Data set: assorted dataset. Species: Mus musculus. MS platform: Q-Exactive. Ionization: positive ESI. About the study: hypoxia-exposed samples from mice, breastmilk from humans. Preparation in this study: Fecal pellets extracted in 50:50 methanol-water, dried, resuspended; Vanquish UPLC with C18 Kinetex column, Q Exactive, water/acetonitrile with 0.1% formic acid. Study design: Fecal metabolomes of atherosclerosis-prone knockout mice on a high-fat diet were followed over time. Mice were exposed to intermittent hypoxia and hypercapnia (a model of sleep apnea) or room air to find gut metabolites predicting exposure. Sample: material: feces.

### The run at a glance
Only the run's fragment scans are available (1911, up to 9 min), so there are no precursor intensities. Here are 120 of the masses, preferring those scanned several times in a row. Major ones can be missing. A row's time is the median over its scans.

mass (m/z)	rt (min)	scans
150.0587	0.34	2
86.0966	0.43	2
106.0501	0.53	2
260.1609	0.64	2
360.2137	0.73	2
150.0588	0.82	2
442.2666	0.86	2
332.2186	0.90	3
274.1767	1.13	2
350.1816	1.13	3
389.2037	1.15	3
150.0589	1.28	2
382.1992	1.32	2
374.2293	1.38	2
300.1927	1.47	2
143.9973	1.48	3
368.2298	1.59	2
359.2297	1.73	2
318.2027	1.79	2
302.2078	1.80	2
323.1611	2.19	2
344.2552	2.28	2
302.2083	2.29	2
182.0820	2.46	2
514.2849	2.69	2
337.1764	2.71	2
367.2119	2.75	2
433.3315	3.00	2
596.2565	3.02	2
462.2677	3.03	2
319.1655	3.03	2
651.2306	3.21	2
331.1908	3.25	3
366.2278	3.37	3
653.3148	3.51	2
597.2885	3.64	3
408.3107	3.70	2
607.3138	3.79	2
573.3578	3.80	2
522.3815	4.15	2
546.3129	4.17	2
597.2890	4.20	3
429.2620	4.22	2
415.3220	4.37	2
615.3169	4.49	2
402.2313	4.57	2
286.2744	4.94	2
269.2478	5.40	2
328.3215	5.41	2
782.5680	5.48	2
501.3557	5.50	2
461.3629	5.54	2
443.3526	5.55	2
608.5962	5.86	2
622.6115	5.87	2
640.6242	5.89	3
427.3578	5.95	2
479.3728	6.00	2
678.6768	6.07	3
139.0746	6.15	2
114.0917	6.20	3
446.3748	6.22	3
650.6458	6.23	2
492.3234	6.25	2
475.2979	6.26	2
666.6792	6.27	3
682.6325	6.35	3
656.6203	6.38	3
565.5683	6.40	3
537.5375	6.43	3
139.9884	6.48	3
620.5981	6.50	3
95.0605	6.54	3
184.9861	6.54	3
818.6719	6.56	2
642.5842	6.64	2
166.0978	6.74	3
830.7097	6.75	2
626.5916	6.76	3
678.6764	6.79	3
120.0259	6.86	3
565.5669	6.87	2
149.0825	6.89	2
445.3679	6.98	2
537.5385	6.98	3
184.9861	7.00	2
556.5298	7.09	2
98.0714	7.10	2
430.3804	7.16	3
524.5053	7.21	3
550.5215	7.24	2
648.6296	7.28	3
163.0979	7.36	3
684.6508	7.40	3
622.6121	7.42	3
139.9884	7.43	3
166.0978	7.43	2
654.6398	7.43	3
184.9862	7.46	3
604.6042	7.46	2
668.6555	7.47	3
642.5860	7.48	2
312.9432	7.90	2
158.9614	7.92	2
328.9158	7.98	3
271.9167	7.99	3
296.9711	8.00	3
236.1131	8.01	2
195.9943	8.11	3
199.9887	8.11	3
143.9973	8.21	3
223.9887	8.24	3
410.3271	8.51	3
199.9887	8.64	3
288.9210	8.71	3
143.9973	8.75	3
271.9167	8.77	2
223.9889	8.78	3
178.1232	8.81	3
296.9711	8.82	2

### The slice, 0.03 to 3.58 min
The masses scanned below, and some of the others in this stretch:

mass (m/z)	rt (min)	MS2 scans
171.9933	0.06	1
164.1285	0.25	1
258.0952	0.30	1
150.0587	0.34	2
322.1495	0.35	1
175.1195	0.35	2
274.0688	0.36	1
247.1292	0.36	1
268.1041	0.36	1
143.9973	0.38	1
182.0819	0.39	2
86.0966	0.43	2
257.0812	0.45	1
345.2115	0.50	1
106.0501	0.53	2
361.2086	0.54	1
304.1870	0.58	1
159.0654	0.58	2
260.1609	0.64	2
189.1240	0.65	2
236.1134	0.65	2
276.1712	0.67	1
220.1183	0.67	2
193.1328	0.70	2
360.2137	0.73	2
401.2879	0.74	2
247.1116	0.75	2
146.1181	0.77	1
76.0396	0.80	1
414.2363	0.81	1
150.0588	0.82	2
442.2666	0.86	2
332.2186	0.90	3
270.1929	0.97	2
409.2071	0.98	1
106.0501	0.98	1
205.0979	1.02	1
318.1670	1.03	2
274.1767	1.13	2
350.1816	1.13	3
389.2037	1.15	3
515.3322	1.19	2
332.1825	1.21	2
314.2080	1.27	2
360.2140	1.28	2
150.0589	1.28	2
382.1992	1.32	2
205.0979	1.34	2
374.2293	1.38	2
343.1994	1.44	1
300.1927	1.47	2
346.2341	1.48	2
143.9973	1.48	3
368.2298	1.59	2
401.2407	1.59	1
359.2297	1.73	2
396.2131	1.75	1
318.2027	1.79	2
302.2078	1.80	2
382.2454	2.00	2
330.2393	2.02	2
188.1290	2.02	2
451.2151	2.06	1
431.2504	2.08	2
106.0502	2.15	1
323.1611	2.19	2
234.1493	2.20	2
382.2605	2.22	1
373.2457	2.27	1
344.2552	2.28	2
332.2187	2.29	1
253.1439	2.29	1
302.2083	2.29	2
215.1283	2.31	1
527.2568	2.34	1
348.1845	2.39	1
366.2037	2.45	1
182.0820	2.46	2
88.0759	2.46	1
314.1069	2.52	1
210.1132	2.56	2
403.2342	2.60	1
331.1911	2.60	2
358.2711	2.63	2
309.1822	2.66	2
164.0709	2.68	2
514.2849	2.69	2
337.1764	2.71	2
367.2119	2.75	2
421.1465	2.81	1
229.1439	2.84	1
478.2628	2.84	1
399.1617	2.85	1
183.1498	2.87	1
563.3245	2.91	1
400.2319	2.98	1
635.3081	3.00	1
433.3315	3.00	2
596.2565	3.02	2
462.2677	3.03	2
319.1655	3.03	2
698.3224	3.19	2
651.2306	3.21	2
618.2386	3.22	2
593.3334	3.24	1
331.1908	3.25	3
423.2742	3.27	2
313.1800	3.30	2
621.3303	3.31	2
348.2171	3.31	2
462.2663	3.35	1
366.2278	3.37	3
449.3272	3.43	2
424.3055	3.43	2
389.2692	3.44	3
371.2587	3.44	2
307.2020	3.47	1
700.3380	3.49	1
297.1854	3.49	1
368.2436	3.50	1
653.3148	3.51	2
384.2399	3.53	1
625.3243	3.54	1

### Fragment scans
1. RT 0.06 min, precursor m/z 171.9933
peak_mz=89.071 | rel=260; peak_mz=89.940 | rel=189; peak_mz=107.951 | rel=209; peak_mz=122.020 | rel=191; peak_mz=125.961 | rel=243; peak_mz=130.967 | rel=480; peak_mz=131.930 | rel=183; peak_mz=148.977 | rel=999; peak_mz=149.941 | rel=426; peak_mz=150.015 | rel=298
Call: Likely inorganic or metal-containing ion.

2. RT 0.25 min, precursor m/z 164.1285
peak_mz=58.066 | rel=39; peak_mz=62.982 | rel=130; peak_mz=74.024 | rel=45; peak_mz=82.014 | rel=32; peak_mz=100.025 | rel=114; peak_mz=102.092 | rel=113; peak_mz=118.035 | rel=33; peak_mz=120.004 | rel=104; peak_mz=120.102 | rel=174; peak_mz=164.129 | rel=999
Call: Ion C7H18NO3+, likely [M+H]+ of C7H17NO3; structure open.

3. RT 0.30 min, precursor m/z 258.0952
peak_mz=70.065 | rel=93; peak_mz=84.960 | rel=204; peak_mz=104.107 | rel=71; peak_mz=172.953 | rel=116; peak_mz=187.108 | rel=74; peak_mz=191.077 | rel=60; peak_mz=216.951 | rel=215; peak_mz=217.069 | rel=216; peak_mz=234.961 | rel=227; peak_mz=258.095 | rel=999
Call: Best ion formula, uncertain: C9H17NNaO6+. Another ion of the same compound would help confirm this.

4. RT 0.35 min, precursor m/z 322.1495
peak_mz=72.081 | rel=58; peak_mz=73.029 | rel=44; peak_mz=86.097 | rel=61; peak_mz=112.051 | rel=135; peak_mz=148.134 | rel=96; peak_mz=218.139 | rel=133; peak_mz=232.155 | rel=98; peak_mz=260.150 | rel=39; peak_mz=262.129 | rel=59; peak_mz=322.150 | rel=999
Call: Composition C13H24NO8+; not identified further. Likely class: Carboxylic acids and derivatives.
Annotated peaks: m/z 322.150 C13H24NO8+ (precursor); m/z 262.129 C11H20NO6+ (loss of C2H4O2); m/z 260.150 C12H22NO5+ (loss of CH2O3); m/z 232.155 C11H22NO4+ (loss of C2H2O4); m/z 218.139 C10H20NO4+; m/z 148.134 C7H18NO2+; m/z 86.097 C5H12N+; m/z 73.029 C3H5O2+; m/z 72.081 C4H10N+
Structure candidates for C13H24NO8 [M]+, most likely first: C[N+](C)(C)CCOCCOC(=O)CC(O)(CC(=O)O)C(=O)O (in silico) (22%); C[N+](C)(C)CCOCCOC(=O)C(O)(CC(=O)O)CC(=O)O (in silico) (3%); other (75%)

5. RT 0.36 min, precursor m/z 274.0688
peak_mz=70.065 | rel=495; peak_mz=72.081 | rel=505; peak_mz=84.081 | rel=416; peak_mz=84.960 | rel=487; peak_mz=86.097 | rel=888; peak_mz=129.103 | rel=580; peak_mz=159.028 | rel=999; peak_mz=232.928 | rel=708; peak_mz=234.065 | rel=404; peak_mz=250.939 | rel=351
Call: Best ion formula, uncertain: C9H17KNO6+. Another ion of the same compound would help confirm this. Some main peaks are unassigned, so the spectrum may be mixed.

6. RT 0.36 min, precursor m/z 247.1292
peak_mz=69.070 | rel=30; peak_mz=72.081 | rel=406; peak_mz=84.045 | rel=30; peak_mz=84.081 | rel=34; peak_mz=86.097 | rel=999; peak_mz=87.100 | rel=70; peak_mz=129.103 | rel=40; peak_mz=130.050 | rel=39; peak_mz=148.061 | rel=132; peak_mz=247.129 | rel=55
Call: [M+H]+ of C10H18N2O5; probably Val-Glu, CC(C)C(N)C(=O)NC(CCC(=O)O)C(=O)O or a near isomer. Likely class: Carboxylic acids and derivatives.
Annotated peaks: m/z 247.129 C10H19N2O5+ (precursor); m/z 148.061 C5H10NO4+ (loss of C5H9NO); m/z 86.097 C5H12N+; m/z 72.081 C4H10N+

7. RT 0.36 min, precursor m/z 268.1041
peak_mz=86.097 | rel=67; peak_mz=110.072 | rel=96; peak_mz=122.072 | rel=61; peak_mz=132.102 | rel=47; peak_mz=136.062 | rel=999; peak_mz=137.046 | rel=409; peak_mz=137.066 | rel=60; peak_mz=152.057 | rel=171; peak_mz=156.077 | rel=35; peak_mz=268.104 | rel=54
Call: Likely Adenosine, Nc1ncnc2c1ncn2C1OC(CO)C(O)C1O (C10H13N5O4, [M+H]+). Likely class: Purine nucleosides.
Annotated peaks: m/z 268.104 C10H14N5O4+ (precursor); m/z 152.057 C5H6N5O+; m/z 137.046 C5H5N4O+; m/z 136.062 C5H6N5+ protonated adenine; m/z 122.072 C6H8N3+; m/z 110.072 C5H8N3+
Structure candidates for C10H13N5O4 [M+H]+, most likely first: Adenosine, Nc1ncnc2c1ncn2C1OC(CO)C(O)C1O (89%); other (11%)

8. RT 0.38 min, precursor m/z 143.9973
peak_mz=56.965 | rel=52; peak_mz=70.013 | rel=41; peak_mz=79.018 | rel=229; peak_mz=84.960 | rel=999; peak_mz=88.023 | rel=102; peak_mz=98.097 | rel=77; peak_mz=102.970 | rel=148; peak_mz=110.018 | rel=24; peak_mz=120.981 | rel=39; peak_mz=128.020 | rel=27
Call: By mass alone: 79.018 C5H3O+. No confident formula. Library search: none.

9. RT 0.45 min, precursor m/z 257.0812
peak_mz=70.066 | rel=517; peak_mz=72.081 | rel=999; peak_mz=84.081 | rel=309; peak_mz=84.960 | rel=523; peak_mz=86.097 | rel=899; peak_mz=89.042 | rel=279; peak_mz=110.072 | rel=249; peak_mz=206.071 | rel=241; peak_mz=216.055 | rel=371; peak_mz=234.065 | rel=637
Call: By mass alone: 110.072 C5H8N3+, 86.097 C5H12N+, 84.081 C5H10N+, 72.081 C4H10N+, 70.066 C4H8N+. No confident formula. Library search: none.

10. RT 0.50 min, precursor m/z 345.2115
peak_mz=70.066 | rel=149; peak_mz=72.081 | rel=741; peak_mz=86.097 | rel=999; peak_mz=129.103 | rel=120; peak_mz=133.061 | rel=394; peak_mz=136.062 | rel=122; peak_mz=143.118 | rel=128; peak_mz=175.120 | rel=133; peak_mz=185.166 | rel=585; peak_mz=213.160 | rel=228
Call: By mass alone: 143.118 C7H15N2O+, 136.062 C5H6N5+, 129.103 C6H13N2O+, 86.097 C5H12N+, 72.081 C4H10N+, 70.066 C4H8N+. No confident formula. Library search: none.

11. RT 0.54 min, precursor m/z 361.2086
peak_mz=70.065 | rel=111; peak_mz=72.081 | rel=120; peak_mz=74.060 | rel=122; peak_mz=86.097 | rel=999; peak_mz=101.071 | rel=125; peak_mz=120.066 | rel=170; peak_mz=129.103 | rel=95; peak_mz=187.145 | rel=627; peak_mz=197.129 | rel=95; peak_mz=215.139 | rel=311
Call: [M+H]+ of C15H28N4O6; a weak lead is Leu-Gln-Thr, CC(C)CC(N)C(=O)NC(CCC(N)=O)C(=O)NC(C(=O)O)C(C)O or something close to it.
Annotated peaks: m/z 215.139 C10H19N2O3+; m/z 197.129 C10H17N2O2+; m/z 187.145 C9H19N2O2+; m/z 129.103 C6H13N2O+; m/z 120.066 C4H10NO3+; m/z 101.071 C4H9N2O+; m/z 86.097 C5H12N+; m/z 74.060 C3H8NO+; m/z 72.081 C4H10N+; m/z 70.065 C4H8N+
Structure candidates for C15H28N4O6 [M+H]+, most likely first: Leu-Gln-Thr, CC(C)CC(N)C(=O)NC(CCC(N)=O)C(=O)NC(C(=O)O)C(C)O (33%); Leu-Thr-Gln, CC(C)CC(N)C(=O)NC(C(=O)NC(CCC(N)=O)C(=O)O)C(C)O (5%); Ile-Gln-Thr, CCC(C)C(N)C(=O)NC(CCC(N)=O)C(=O)NC(C(=O)O)C(C)O (5%); other (57%)

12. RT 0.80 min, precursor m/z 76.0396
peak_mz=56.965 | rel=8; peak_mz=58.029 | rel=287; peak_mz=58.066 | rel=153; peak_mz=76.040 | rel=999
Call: Ion C2H6NO2+, likely [M+H]+ of C2H5NO2; structure open.
Annotated peaks: m/z 76.040 C2H6NO2+ (precursor); m/z 58.029 C2H4NO+ (loss of H2O)
Structure candidates for C2H5NO2 [M+H]+, most likely first: Glycine, NCC(=O)O (35%); 2-hydroxyacetamide, NC(=O)CO (10%); Acetohydroxamic acid, CC(=O)NO (6%); other (49%)

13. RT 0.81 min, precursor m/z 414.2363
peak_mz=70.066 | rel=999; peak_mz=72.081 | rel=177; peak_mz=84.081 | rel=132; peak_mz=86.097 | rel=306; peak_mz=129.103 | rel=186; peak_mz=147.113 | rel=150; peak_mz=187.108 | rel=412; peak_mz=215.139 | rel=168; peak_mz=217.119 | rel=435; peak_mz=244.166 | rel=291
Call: Ion C18H32N5O6+, likely [M+H]+ of C18H31N5O6; structure open. Likely class: Polypeptides.
Annotated peaks: m/z 244.166 C11H22N3O3+; m/z 217.119 C9H17N2O4+; m/z 215.139 C10H19N2O3+; m/z 187.108 C8H15N2O3+; m/z 147.113 C6H15N2O2+; m/z 129.103 C6H13N2O+; m/z 86.097 C5H12N+; m/z 84.081 C5H10N+; m/z 72.081 C4H10N+; m/z 70.066 C4H8N+

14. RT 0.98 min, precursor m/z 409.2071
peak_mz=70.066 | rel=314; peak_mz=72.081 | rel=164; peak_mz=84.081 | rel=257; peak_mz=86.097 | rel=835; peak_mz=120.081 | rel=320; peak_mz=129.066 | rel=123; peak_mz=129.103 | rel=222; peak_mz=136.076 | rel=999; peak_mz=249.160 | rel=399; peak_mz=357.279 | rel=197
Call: [M+H]+ of C19H28N4O6; a weak lead is Leu-Tyr-Asn, CC(C)CC(N)C(=O)NC(Cc1ccc(O)cc1)C(=O)NC(CC(N)=O)C(=O)O or something close to it.
Annotated peaks: m/z 249.160 C14H21N2O2+; m/z 136.076 C8H10NO+; m/z 129.103 C6H13N2O+; m/z 129.066 C5H9N2O2+; m/z 120.081 C8H10N+; m/z 86.097 C5H12N+; m/z 84.081 C5H10N+; m/z 72.081 C4H10N+; m/z 70.066 C4H8N+

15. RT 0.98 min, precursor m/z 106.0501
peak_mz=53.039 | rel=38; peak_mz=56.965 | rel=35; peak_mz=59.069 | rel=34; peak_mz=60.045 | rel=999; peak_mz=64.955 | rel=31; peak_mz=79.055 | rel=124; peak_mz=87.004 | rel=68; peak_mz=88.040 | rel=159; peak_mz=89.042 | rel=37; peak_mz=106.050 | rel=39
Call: Likely SERINE, NC(CO)C(=O)O (C3H7NO3, [M+H]+). Likely class: Carboxylic acids and derivatives.
Annotated peaks: m/z 106.050 C3H8NO3+ (precursor); m/z 88.040 C3H6NO2+ (loss of H2O); m/z 60.045 C2H6NO+ (loss of CH2O2)
Structure candidates for C3H7NO3 [M+H]+, most likely first: SERINE, NC(CO)C(=O)O (85%); other (15%)

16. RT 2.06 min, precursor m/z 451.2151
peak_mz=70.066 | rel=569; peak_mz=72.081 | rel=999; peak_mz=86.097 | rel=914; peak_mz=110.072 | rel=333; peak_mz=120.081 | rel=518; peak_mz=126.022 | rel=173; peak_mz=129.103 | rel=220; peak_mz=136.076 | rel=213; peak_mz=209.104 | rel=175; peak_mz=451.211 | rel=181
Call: By mass alone: 136.076 C8H10NO+, 129.103 C6H13N2O+, 120.081 C8H10N+, 110.072 C5H8N3+, 86.097 C5H12N+, 72.081 C4H10N+, 70.066 C4H8N+. No confident formula. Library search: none.

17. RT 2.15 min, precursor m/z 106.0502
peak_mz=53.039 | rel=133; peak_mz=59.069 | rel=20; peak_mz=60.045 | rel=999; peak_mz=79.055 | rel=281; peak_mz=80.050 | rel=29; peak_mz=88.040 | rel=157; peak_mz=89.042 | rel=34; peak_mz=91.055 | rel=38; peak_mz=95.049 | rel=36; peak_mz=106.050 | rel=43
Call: Likely SERINE, NC(CO)C(=O)O (C3H7NO3, [M+H]+). Likely class: Carboxylic acids and derivatives.
Annotated peaks: m/z 106.050 C3H8NO3+ (precursor); m/z 88.040 C3H6NO2+ (loss of H2O); m/z 60.045 C2H6NO+ (loss of CH2O2)
Structure candidates for C3H7NO3 [M+H]+, most likely first: SERINE, NC(CO)C(=O)O (83%); other (17%)

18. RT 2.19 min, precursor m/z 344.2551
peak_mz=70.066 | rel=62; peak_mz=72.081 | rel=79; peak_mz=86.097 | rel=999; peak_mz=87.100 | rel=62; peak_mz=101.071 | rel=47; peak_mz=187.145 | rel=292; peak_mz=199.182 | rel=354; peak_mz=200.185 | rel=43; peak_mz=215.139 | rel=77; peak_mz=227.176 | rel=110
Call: Ion C17H34N3O4+, likely [M+H]+ of C17H33N3O4; structure open.
Annotated peaks: m/z 227.176 C12H23N2O2+; m/z 215.139 C10H19N2O3+; m/z 199.182 C11H23N2O+; m/z 187.145 C9H19N2O2+; m/z 101.071 C4H9N2O+; m/z 86.097 C5H12N+; m/z 72.081 C4H10N+; m/z 70.066 C4H8N+
Structure candidates for C17H33N3O4 [M+H]+, most likely first: Leu-Leu-Val, CC(C)CC(N)C(=O)NC(CC(C)C)C(=O)NC(C(=O)O)C(C)C (5%); Ile-Leu-Val, CCC(C)C(N)C(=O)NC(CC(C)C)C(=O)NC(C(=O)O)C(C)C (3%); Leu-Ile-Val, CCC(C)C(NC(=O)C(N)CC(C)C)C(=O)NC(C(=O)O)C(C)C (3%); other (89%)

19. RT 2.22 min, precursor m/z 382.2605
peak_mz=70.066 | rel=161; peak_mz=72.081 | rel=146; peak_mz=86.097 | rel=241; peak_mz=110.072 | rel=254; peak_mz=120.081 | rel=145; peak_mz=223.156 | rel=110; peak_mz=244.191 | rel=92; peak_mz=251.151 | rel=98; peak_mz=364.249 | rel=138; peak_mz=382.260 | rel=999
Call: Best ion formula, uncertain: C21H36NO5+. This scan alone may not settle the call.
Annotated peaks: m/z 382.260 C21H36NO5+ (precursor); m/z 364.249 C21H34NO4+ (loss of H2O); m/z 244.191 C13H26NO3+; m/z 120.081 C8H10N+; m/z 86.097 C5H12N+; m/z 72.081 C4H10N+; m/z 70.066 C4H8N+

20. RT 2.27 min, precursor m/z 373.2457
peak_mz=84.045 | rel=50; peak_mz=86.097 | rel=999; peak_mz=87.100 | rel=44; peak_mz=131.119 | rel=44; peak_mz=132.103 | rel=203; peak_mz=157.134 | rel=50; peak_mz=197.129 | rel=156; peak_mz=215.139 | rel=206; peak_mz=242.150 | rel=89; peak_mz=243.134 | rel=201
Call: [M+H]+ of C17H32N4O5; a weak lead is Gln-Leu-Ile, CCC(C)C(NC(=O)C(CC(C)C)NC(=O)C(N)CCC(N)=O)C(=O)O or something close to it. Likely class: Carboxylic acids and derivatives.
Annotated peaks: m/z 243.134 C11H19N2O4+; m/z 242.150 C11H20N3O3+; m/z 215.139 C10H19N2O3+; m/z 197.129 C10H17N2O2+; m/z 157.134 C8H17N2O+; m/z 132.103 C6H14NO2+; m/z 131.119 C6H15N2O+; m/z 86.097 C5H12N+; m/z 84.045 C4H6NO+

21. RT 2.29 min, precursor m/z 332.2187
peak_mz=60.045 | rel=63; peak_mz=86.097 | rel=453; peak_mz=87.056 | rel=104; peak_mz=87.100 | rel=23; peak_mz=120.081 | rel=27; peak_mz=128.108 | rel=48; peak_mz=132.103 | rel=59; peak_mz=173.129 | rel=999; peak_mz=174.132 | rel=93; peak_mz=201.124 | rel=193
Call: Ion C15H30N3O5+, likely [M+H]+ of C15H29N3O5; structure open. Likely class: Carboxylic acids and derivatives.
Annotated peaks: m/z 201.124 C9H17N2O3+; m/z 173.129 C8H17N2O2+; m/z 132.103 C6H14NO2+; m/z 128.108 C7H14NO+; m/z 87.056 C3H7N2O+; m/z 86.097 C5H12N+; m/z 60.045 C2H6NO+
Structure candidates for C15H29N3O5 [M+H]+, most likely first: Ser-Ile-Ile, CCC(C)C(NC(=O)C(NC(=O)C(N)CO)C(C)CC)C(=O)O (16%); Ser-Ile-Leu, CCC(C)C(NC(=O)C(N)CO)C(=O)NC(CC(C)C)C(=O)O (10%); Ser-Leu-Leu, CC(C)CC(NC(=O)C(CC(C)C)NC(=O)C(N)CO)C(=O)O (4%); Ser-Leu-Ile, CCC(C)C(NC(=O)C(CC(C)C)NC(=O)C(N)CO)C(=O)O (4%); other (66%)

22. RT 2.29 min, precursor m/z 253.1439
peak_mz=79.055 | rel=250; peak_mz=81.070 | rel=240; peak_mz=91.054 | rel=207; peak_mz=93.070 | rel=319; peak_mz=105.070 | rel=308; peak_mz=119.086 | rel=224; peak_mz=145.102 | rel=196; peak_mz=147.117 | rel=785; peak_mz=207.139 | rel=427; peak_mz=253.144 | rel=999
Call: Losses from the precursor: CH2O2 to 207.139. By mass alone: 147.117 C11H15+, 145.102 C11H13+, 119.086 C9H11+, 105.070 C8H9+, 93.070 C7H9+, 91.054 C7H7+, 81.070 C6H9+, 79.055 C6H7+. No confident formula. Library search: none.

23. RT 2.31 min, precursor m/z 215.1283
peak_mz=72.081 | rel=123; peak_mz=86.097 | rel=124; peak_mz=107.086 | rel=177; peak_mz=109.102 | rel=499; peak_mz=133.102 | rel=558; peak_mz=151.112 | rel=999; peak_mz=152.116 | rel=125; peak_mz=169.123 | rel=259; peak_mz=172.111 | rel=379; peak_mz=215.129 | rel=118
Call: Losses from the precursor: CH2O2 to 169.123, CH2O2 + H2O to 151.112. By mass alone: 169.123 C10H17O2+, 151.112 C10H15O+, 109.102 C8H13+, 107.086 C8H11+, 86.097 C5H12N+, 72.081 C4H10N+. No confident formula. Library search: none.

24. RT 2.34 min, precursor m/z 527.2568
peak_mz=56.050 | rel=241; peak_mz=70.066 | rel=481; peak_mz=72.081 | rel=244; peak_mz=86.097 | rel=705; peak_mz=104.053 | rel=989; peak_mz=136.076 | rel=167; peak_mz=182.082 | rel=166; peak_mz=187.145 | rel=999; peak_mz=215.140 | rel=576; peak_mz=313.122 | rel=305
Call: By mass alone: 136.076 C8H10NO+, 86.097 C5H12N+, 72.081 C4H10N+, 70.066 C4H8N+, 56.050 C3H6N+. No confident formula. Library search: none.

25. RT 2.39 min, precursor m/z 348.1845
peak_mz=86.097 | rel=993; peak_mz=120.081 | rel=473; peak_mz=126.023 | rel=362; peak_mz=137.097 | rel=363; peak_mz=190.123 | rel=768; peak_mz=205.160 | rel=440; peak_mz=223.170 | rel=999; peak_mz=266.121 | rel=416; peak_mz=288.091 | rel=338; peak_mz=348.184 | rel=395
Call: Formula candidates: C16H30NO5S+, score 0.79. Top candidate: [M+H]+ of C16H29NO5S. If C16H30NO5S+: peaks explained: 266.121 C14H20NO2S+, 223.170 C14H23O2+, 205.160 C14H21O+, 190.123 C12H16NO+, 137.097 C9H13O+, 126.023 C2H8NO3S+, 120.081 C8H10N+, 86.097 C5H12N+. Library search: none.

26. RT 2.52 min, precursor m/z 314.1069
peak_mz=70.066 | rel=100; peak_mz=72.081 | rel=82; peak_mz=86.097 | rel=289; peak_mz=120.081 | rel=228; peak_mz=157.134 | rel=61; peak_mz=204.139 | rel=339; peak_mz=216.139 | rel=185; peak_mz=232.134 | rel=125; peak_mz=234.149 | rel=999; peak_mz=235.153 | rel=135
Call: Losses from the precursor: SO3 to 234.149. By mass alone: 120.081 C8H10N+, 86.097 C5H12N+, 72.081 C4H10N+, 70.066 C4H8N+. Formula candidates: C14H20NO5S+, score 0.23. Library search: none.

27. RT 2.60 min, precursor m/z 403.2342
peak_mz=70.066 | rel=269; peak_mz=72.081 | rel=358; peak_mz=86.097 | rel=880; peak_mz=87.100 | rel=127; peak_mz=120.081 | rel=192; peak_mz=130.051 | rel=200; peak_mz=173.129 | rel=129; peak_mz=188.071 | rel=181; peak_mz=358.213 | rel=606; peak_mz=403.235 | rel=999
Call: Losses from the precursor: CH3NO to 358.213. Formula candidates: C21H31N4O4+, score 0.65. Top candidate: [M+H]+ of C21H30N4O4. If C21H31N4O4+: assigned ions: 358.213 C20H28N3O3+, 188.071 C11H10NO2+, 173.129 C8H17N2O2+, 130.051 C5H8NO3+, 120.081 C8H10N+, 86.097 C5H12N+, 72.081 C4H10N+, 70.066 C4H8N+. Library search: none.

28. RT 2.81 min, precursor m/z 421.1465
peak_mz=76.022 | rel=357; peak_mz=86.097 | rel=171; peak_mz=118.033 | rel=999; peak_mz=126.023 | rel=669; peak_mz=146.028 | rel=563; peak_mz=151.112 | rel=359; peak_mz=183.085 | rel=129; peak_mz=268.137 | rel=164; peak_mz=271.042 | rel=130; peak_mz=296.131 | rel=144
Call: Best ion formula, uncertain: C16H25N2O11+. This spectrum alone may not be enough to confirm it. Some main peaks are unassigned, so the spectrum may be mixed.

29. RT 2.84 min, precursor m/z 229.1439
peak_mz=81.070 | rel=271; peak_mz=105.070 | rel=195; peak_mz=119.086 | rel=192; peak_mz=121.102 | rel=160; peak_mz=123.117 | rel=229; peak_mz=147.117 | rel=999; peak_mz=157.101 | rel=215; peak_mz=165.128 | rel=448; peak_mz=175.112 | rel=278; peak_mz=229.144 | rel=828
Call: Losses from the precursor: 3 H2O to 175.112, CH2O2 + H2O to 165.128. By mass alone: 165.128 C11H17O+, 123.117 C9H15+, 121.102 C9H13+, 81.070 C6H9+. No confident formula. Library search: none.

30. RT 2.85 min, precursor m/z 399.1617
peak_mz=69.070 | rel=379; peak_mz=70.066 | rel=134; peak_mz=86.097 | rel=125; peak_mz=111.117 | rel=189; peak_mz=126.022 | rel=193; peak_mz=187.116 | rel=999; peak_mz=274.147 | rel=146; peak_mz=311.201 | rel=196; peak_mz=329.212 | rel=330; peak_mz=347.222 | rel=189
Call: By mass alone: 111.117 C8H15+, 86.097 C5H12N+, 70.066 C4H8N+, 69.070 C5H9+. No confident formula. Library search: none.

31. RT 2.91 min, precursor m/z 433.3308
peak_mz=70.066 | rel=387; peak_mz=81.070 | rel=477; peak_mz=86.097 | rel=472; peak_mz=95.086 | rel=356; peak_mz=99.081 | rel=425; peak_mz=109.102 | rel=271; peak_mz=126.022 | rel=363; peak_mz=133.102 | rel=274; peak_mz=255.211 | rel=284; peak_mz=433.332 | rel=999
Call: By mass alone: 133.102 C10H13+, 109.102 C8H13+, 99.081 C6H11O+, 95.086 C7H11+, 86.097 C5H12N+, 81.070 C6H9+, 70.066 C4H8N+. No confident formula. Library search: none.

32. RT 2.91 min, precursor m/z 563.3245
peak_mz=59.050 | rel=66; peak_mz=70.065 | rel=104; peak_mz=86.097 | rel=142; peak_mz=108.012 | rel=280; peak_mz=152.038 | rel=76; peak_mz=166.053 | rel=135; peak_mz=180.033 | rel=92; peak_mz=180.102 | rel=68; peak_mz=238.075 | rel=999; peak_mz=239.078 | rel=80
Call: By mass alone: 86.097 C5H12N+, 70.065 C4H8N+, 59.050 C3H7O+. No confident formula. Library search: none.

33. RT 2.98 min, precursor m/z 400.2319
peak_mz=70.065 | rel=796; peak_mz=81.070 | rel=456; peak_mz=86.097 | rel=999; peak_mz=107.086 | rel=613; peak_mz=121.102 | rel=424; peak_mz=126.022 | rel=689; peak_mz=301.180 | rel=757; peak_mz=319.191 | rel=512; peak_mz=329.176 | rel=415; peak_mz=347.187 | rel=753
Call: By mass alone: 121.102 C9H13+, 107.086 C8H11+, 86.097 C5H12N+, 81.070 C6H9+, 70.065 C4H8N+. Formula candidates: C20H34NO7+, score 0.21. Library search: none.

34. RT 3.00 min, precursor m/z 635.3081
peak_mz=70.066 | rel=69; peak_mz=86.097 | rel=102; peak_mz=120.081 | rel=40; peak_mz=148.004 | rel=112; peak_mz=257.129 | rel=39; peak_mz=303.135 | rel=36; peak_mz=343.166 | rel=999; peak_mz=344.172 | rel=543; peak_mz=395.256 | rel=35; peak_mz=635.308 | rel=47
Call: By mass alone: 86.097 C5H12N+, 70.066 C4H8N+. No confident formula. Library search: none.

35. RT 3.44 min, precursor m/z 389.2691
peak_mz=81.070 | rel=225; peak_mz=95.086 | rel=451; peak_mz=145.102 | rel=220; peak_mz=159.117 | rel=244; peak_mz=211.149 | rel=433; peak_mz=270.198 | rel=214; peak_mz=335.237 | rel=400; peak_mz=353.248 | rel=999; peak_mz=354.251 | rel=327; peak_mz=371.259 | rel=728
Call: Composition C24H37O4+; not identified further. Likely class: Steroids and steroid derivatives.
Annotated peaks: m/z 371.259 C24H35O3+ (loss of H2O); m/z 353.248 C24H33O2+ (loss of 2 H2O); m/z 335.237 C24H31O+ (loss of 3 H2O); m/z 270.198 C19H26O+•; m/z 211.149 C16H19+; m/z 159.117 C12H15+; m/z 145.102 C11H13+; m/z 95.086 C7H11+; m/z 81.070 C6H9+

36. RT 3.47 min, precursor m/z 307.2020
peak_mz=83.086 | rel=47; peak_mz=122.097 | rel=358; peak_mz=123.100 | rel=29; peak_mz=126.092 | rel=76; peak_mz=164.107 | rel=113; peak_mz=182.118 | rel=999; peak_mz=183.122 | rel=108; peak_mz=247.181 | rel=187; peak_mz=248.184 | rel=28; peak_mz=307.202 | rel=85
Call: Best ion formula, uncertain: C17H27N2O3+.
Annotated peaks: m/z 307.202 C17H27N2O3+ (precursor); m/z 247.181 C15H23N2O+ (loss of C2H4O2); m/z 182.118 C10H16NO2+; m/z 164.107 C10H14NO+; m/z 126.092 C7H12NO+; m/z 122.097 C8H12N+; m/z 83.086 C6H11+

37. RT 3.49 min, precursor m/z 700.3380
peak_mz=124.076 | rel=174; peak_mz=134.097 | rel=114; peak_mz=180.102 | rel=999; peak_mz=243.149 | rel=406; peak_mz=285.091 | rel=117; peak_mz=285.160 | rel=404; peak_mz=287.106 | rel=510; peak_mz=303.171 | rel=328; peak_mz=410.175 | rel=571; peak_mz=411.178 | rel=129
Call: Ion C35H50N5O8S+, likely [M+H]+ of C35H49N5O8S; structure open. Likely class: Tetrapyrroles and derivatives.
Annotated peaks: m/z 410.175 C19H28N3O5S+; m/z 303.171 C17H23N2O3+; m/z 287.106 C12H19N2O4S+; m/z 285.091 C12H17N2O4S+; m/z 243.149 C15H19N2O+; m/z 180.102 C10H14NO2+; m/z 134.097 C9H12N+; m/z 124.076 C7H10NO+
Structure candidates for C35H49N5O8S [M+H]+, most likely first: CCC1=C(C)C(Cc2[nH]c(Cc3[nH]c(CC4NC(=O)C(C)=C4CC)c(C)c3CCC(=O)O)c(CCC(=O)NCCS(=O)(=O)O)c2C)NC1=O (in silico) (6%); CCC1=C(C)C(Cc2[nH]c(Cc3[nH]c(CC4NC(=O)C(C)=C4CC)c(C)c3CCC(=O)NCCS(=O)(=O)O)c(CCC(=O)O)c2C)NC1=O (in silico) (5%); other (89%)

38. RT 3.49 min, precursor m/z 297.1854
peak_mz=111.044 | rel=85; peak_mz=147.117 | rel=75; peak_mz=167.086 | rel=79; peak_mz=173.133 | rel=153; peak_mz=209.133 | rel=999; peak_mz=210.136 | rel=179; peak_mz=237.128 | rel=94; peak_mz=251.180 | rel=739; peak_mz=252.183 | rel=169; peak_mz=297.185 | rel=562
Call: Composition C20H25O2+; not identified further.
Annotated peaks: m/z 297.185 C20H25O2+ (precursor); m/z 251.180 C19H23+ (loss of CH2O2); m/z 237.128 C17H17O+ (loss of C3H8O); m/z 209.133 C16H17+ (loss of C4H8O2); m/z 173.133 C13H17+; m/z 167.086 C13H11+; m/z 147.117 C11H15+; m/z 111.044 C6H7O2+

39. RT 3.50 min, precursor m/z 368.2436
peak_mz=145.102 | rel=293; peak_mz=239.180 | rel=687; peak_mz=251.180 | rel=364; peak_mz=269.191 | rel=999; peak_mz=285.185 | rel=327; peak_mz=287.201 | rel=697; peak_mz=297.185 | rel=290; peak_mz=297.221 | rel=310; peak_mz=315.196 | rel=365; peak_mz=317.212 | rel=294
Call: Ion C20H34NO5+, likely [M+NH4]+ of C20H30O5; structure open.
Annotated peaks: m/z 315.196 C20H27O3+ (loss of 2 H2O + NH3); m/z 297.185 C20H25O2+; m/z 287.201 C19H27O2+; m/z 285.185 C19H25O2+; m/z 269.191 C19H25O+; m/z 251.180 C19H23+; m/z 239.180 C18H23+; m/z 145.102 C11H13+

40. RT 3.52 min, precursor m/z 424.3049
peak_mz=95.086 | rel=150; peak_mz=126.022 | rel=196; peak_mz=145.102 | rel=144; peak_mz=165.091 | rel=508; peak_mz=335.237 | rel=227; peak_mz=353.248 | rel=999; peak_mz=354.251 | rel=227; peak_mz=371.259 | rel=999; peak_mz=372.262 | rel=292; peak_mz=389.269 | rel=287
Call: [M+NH4]+ of C24H38O5; probably 3-alpha-7-beta-12-keto, CC(CCC(=O)O)C1CCC2C3C(O)CC4CC(O)CCC4(C)C3CC(=O)C12C or a near isomer. Likely class: Steroids and steroid derivatives.
Annotated peaks: m/z 389.269 C24H37O4+ (loss of H2O + NH3); m/z 371.259 C24H35O3+ (loss of 2 H2O + NH3); m/z 353.248 C24H33O2+; m/z 335.237 C24H31O+; m/z 165.091 C10H13O2+; m/z 145.102 C11H13+; m/z 95.086 C7H11+
Structure candidates for C24H38O5 [M+NH4]+, most likely first: 3-alpha-7-beta-12-keto, CC(CCC(=O)O)C1CCC2C3C(O)CC4CC(O)CCC4(C)C3CC(=O)C12C (45%); CC(CCC(=O)O)C1CCC2C3C(=O)C(O)C4CC(O)CCC4(C)C3CCC12C (5%); 3alpha,12beta-Dihydroxy-11-oxo-5beta-cholan-24-oic Acid, CC(CCC(=O)O)C1CCC2C3CCC4CC(O)CCC4(C)C3C(=O)C(O)C12C (4%); CC(CCC(=O)O)C1CCC2C3OC(=O)CC4CC(O)CCC4(C)C3CCC12C (3%); CC(CCC(=O)O)C1CC(=O)C2C3CCC4CC(O)CCC4(C)C3CC(O)C12C (3%); other (40%)

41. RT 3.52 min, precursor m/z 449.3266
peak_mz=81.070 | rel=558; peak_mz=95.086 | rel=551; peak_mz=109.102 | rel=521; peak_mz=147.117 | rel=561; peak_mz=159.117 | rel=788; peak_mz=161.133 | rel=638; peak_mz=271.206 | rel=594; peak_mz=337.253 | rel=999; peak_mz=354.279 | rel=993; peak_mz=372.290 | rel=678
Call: Composition C27H45O5+; not identified further. Likely class: Steroids and steroid derivatives.
Annotated peaks: m/z 337.253 C24H33O+; m/z 271.206 C19H27O+; m/z 161.133 C12H17+; m/z 159.117 C12H15+; m/z 147.117 C11H15+; m/z 109.102 C8H13+; m/z 95.086 C7H11+; m/z 81.070 C6H9+

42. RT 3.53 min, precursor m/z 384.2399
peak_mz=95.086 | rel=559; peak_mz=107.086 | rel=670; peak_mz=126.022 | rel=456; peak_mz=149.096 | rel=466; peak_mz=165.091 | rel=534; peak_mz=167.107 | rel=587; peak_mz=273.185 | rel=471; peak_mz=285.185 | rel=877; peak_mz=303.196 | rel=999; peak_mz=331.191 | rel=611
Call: Ion C20H34NO6+, likely [M+NH4]+ of C20H30O6; structure open.
Annotated peaks: m/z 331.191 C20H27O4+ (loss of 2 H2O + NH3); m/z 303.196 C19H27O3+; m/z 285.185 C19H25O2+; m/z 273.185 C18H25O2+; m/z 167.107 C10H15O2+; m/z 165.091 C10H13O2+; m/z 149.096 C10H13O+; m/z 107.086 C8H11+; m/z 95.086 C7H11+

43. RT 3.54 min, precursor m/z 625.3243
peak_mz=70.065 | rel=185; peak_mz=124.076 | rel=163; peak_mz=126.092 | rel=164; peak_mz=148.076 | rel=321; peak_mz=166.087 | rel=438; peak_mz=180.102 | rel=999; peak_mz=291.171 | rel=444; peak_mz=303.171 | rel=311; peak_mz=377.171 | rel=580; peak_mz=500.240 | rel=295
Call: Ion C33H45N4O8+, likely [M+H]+ of C33H44N4O8; structure open. Likely class: Tetrapyrroles and derivatives.
Annotated peaks: m/z 500.240 C26H34N3O7+; m/z 377.171 C19H25N2O6+; m/z 303.171 C17H23N2O3+; m/z 291.171 C16H23N2O3+; m/z 180.102 C10H14NO2+; m/z 166.087 C9H12NO2+; m/z 148.076 C9H10NO+; m/z 126.092 C7H12NO+; m/z 124.076 C7H10NO+; m/z 70.065 C4H8N+

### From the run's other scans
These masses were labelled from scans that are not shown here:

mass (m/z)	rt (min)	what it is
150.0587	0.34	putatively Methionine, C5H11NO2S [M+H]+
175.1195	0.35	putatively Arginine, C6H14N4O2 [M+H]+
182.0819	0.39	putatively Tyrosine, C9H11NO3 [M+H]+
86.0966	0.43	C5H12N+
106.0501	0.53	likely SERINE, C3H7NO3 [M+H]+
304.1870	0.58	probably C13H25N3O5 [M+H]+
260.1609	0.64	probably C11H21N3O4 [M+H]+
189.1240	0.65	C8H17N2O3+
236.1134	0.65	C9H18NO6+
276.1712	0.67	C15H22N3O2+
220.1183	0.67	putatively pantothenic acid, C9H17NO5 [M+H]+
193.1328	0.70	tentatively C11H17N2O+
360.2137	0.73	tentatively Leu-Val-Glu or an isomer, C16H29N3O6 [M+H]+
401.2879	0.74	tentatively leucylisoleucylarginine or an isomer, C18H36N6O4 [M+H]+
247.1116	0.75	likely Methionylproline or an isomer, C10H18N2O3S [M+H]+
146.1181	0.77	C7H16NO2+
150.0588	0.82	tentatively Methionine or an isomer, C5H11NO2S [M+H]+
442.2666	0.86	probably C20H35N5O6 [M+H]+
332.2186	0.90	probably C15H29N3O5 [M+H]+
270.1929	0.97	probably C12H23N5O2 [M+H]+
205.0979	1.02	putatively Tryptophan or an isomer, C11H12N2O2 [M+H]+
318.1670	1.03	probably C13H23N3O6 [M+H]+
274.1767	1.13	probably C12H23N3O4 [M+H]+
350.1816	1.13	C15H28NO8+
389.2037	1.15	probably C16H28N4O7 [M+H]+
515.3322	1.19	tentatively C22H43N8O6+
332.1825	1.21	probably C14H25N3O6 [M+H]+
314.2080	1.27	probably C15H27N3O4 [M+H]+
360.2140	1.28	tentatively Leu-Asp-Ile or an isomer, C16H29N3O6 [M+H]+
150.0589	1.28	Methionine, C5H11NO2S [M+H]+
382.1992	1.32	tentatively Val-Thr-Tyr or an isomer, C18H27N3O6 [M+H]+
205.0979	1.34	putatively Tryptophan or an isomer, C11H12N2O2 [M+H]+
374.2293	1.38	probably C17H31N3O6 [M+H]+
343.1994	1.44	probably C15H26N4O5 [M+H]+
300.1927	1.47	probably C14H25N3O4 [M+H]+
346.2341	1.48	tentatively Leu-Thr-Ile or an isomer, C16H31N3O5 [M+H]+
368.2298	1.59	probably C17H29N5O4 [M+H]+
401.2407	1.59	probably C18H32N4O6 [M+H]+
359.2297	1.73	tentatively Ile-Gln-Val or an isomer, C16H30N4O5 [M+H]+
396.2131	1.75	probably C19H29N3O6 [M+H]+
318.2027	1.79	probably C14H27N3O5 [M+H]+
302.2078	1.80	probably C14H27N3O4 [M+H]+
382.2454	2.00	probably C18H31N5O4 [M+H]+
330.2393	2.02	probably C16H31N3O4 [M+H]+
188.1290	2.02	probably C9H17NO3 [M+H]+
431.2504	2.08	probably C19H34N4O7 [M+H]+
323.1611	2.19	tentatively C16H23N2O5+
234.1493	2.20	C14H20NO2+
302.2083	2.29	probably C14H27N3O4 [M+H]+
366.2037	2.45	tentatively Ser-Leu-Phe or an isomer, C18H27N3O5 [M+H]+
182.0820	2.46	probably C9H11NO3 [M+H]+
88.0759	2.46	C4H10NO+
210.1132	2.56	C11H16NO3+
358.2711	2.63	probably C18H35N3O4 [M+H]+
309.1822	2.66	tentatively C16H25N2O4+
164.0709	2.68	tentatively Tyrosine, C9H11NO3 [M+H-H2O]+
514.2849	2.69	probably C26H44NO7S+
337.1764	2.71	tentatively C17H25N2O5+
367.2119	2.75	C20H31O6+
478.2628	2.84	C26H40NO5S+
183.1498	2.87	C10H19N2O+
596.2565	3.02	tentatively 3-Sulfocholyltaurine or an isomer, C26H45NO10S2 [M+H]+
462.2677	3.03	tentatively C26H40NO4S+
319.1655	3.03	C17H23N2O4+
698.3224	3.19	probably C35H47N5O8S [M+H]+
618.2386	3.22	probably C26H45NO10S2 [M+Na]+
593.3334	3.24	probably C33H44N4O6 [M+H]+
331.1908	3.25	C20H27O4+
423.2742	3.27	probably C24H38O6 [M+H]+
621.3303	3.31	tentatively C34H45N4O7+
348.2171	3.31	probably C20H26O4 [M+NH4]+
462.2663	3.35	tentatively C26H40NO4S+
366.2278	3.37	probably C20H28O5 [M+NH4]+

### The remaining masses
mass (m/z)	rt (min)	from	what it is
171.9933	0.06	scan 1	probably an inorganic or metal-containing ion
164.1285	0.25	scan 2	probably C7H17NO3 [M+H]+
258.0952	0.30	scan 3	tentatively C9H17NNaO6+
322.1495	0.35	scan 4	C13H24NO8+
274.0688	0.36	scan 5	tentatively C9H17KNO6+ (the spectrum may be mixed)
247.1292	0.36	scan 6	likely Val-Glu or an isomer, C10H18N2O5 [M+H]+
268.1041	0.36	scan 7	likely Adenosine, C10H13N5O4 [M+H]+
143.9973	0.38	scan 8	unknown
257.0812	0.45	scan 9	unknown
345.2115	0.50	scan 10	unknown
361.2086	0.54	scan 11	tentatively Leu-Gln-Thr or an isomer, C15H28N4O6 [M+H]+
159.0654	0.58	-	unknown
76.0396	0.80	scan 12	probably C2H5NO2 [M+H]+
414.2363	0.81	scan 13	probably C18H31N5O6 [M+H]+
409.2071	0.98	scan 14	tentatively Leu-Tyr-Asn or an isomer, C19H28N4O6 [M+H]+
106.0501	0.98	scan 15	likely SERINE, C3H7NO3 [M+H]+
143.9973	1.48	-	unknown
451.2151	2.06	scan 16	unknown
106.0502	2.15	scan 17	likely SERINE, C3H7NO3 [M+H]+
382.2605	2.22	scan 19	tentatively C21H36NO5+
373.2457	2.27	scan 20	tentatively Gln-Leu-Ile or an isomer, C17H32N4O5 [M+H]+
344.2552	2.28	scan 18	probably C17H33N3O4 [M+H]+
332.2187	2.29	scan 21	probably C15H29N3O5 [M+H]+
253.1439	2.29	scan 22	unknown
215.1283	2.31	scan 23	unknown
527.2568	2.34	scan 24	unknown
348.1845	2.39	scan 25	unknown
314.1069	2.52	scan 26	unknown
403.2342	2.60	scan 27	unknown
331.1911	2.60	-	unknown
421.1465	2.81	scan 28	tentatively C16H25N2O11+ (the spectrum may be mixed)
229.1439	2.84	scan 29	unknown
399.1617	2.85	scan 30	unknown
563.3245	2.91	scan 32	unknown
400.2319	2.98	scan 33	unknown
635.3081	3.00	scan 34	unknown
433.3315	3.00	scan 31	unknown
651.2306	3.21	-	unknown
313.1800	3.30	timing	probably [M+H-2H2O]+ of the molecule that gives 366.2278 (C20H28O5)
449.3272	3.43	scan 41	C27H45O5+
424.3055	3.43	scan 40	likely 3-alpha-7-beta-12-keto or an isomer, C24H38O5 [M+NH4]+
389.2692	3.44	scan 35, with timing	probably [M+H-H2O]+ of the molecule that gives 424.3055 (likely 3-alpha-7-beta-12-keto or an isomer)
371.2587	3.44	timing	probably [M+H-2H2O]+ of the molecule that gives 424.3055 (likely 3-alpha-7-beta-12-keto or an isomer)
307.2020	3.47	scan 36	tentatively C17H27N2O3+
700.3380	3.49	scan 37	probably C35H49N5O8S [M+H]+
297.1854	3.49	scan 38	C20H25O2+
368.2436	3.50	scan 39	probably C20H30O5 [M+NH4]+
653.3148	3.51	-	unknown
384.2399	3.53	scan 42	probably C20H30O6 [M+NH4]+
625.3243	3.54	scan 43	probably C33H44N4O8 [M+H]+

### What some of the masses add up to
- At 3.37 min, 2 masses probably come from one molecule, C20H28O5: 366.2278 [M+NH4]+ and 313.1800 [M+H-2H2O]+.
- At 3.43 min, 3 masses probably come from one molecule, likely 3-alpha-7-beta-12-keto or an isomer (C24H38O5): 424.3055 [M+NH4]+, 389.2692 [M+H-H2O]+ and 371.2587 [M+H-2H2O]+.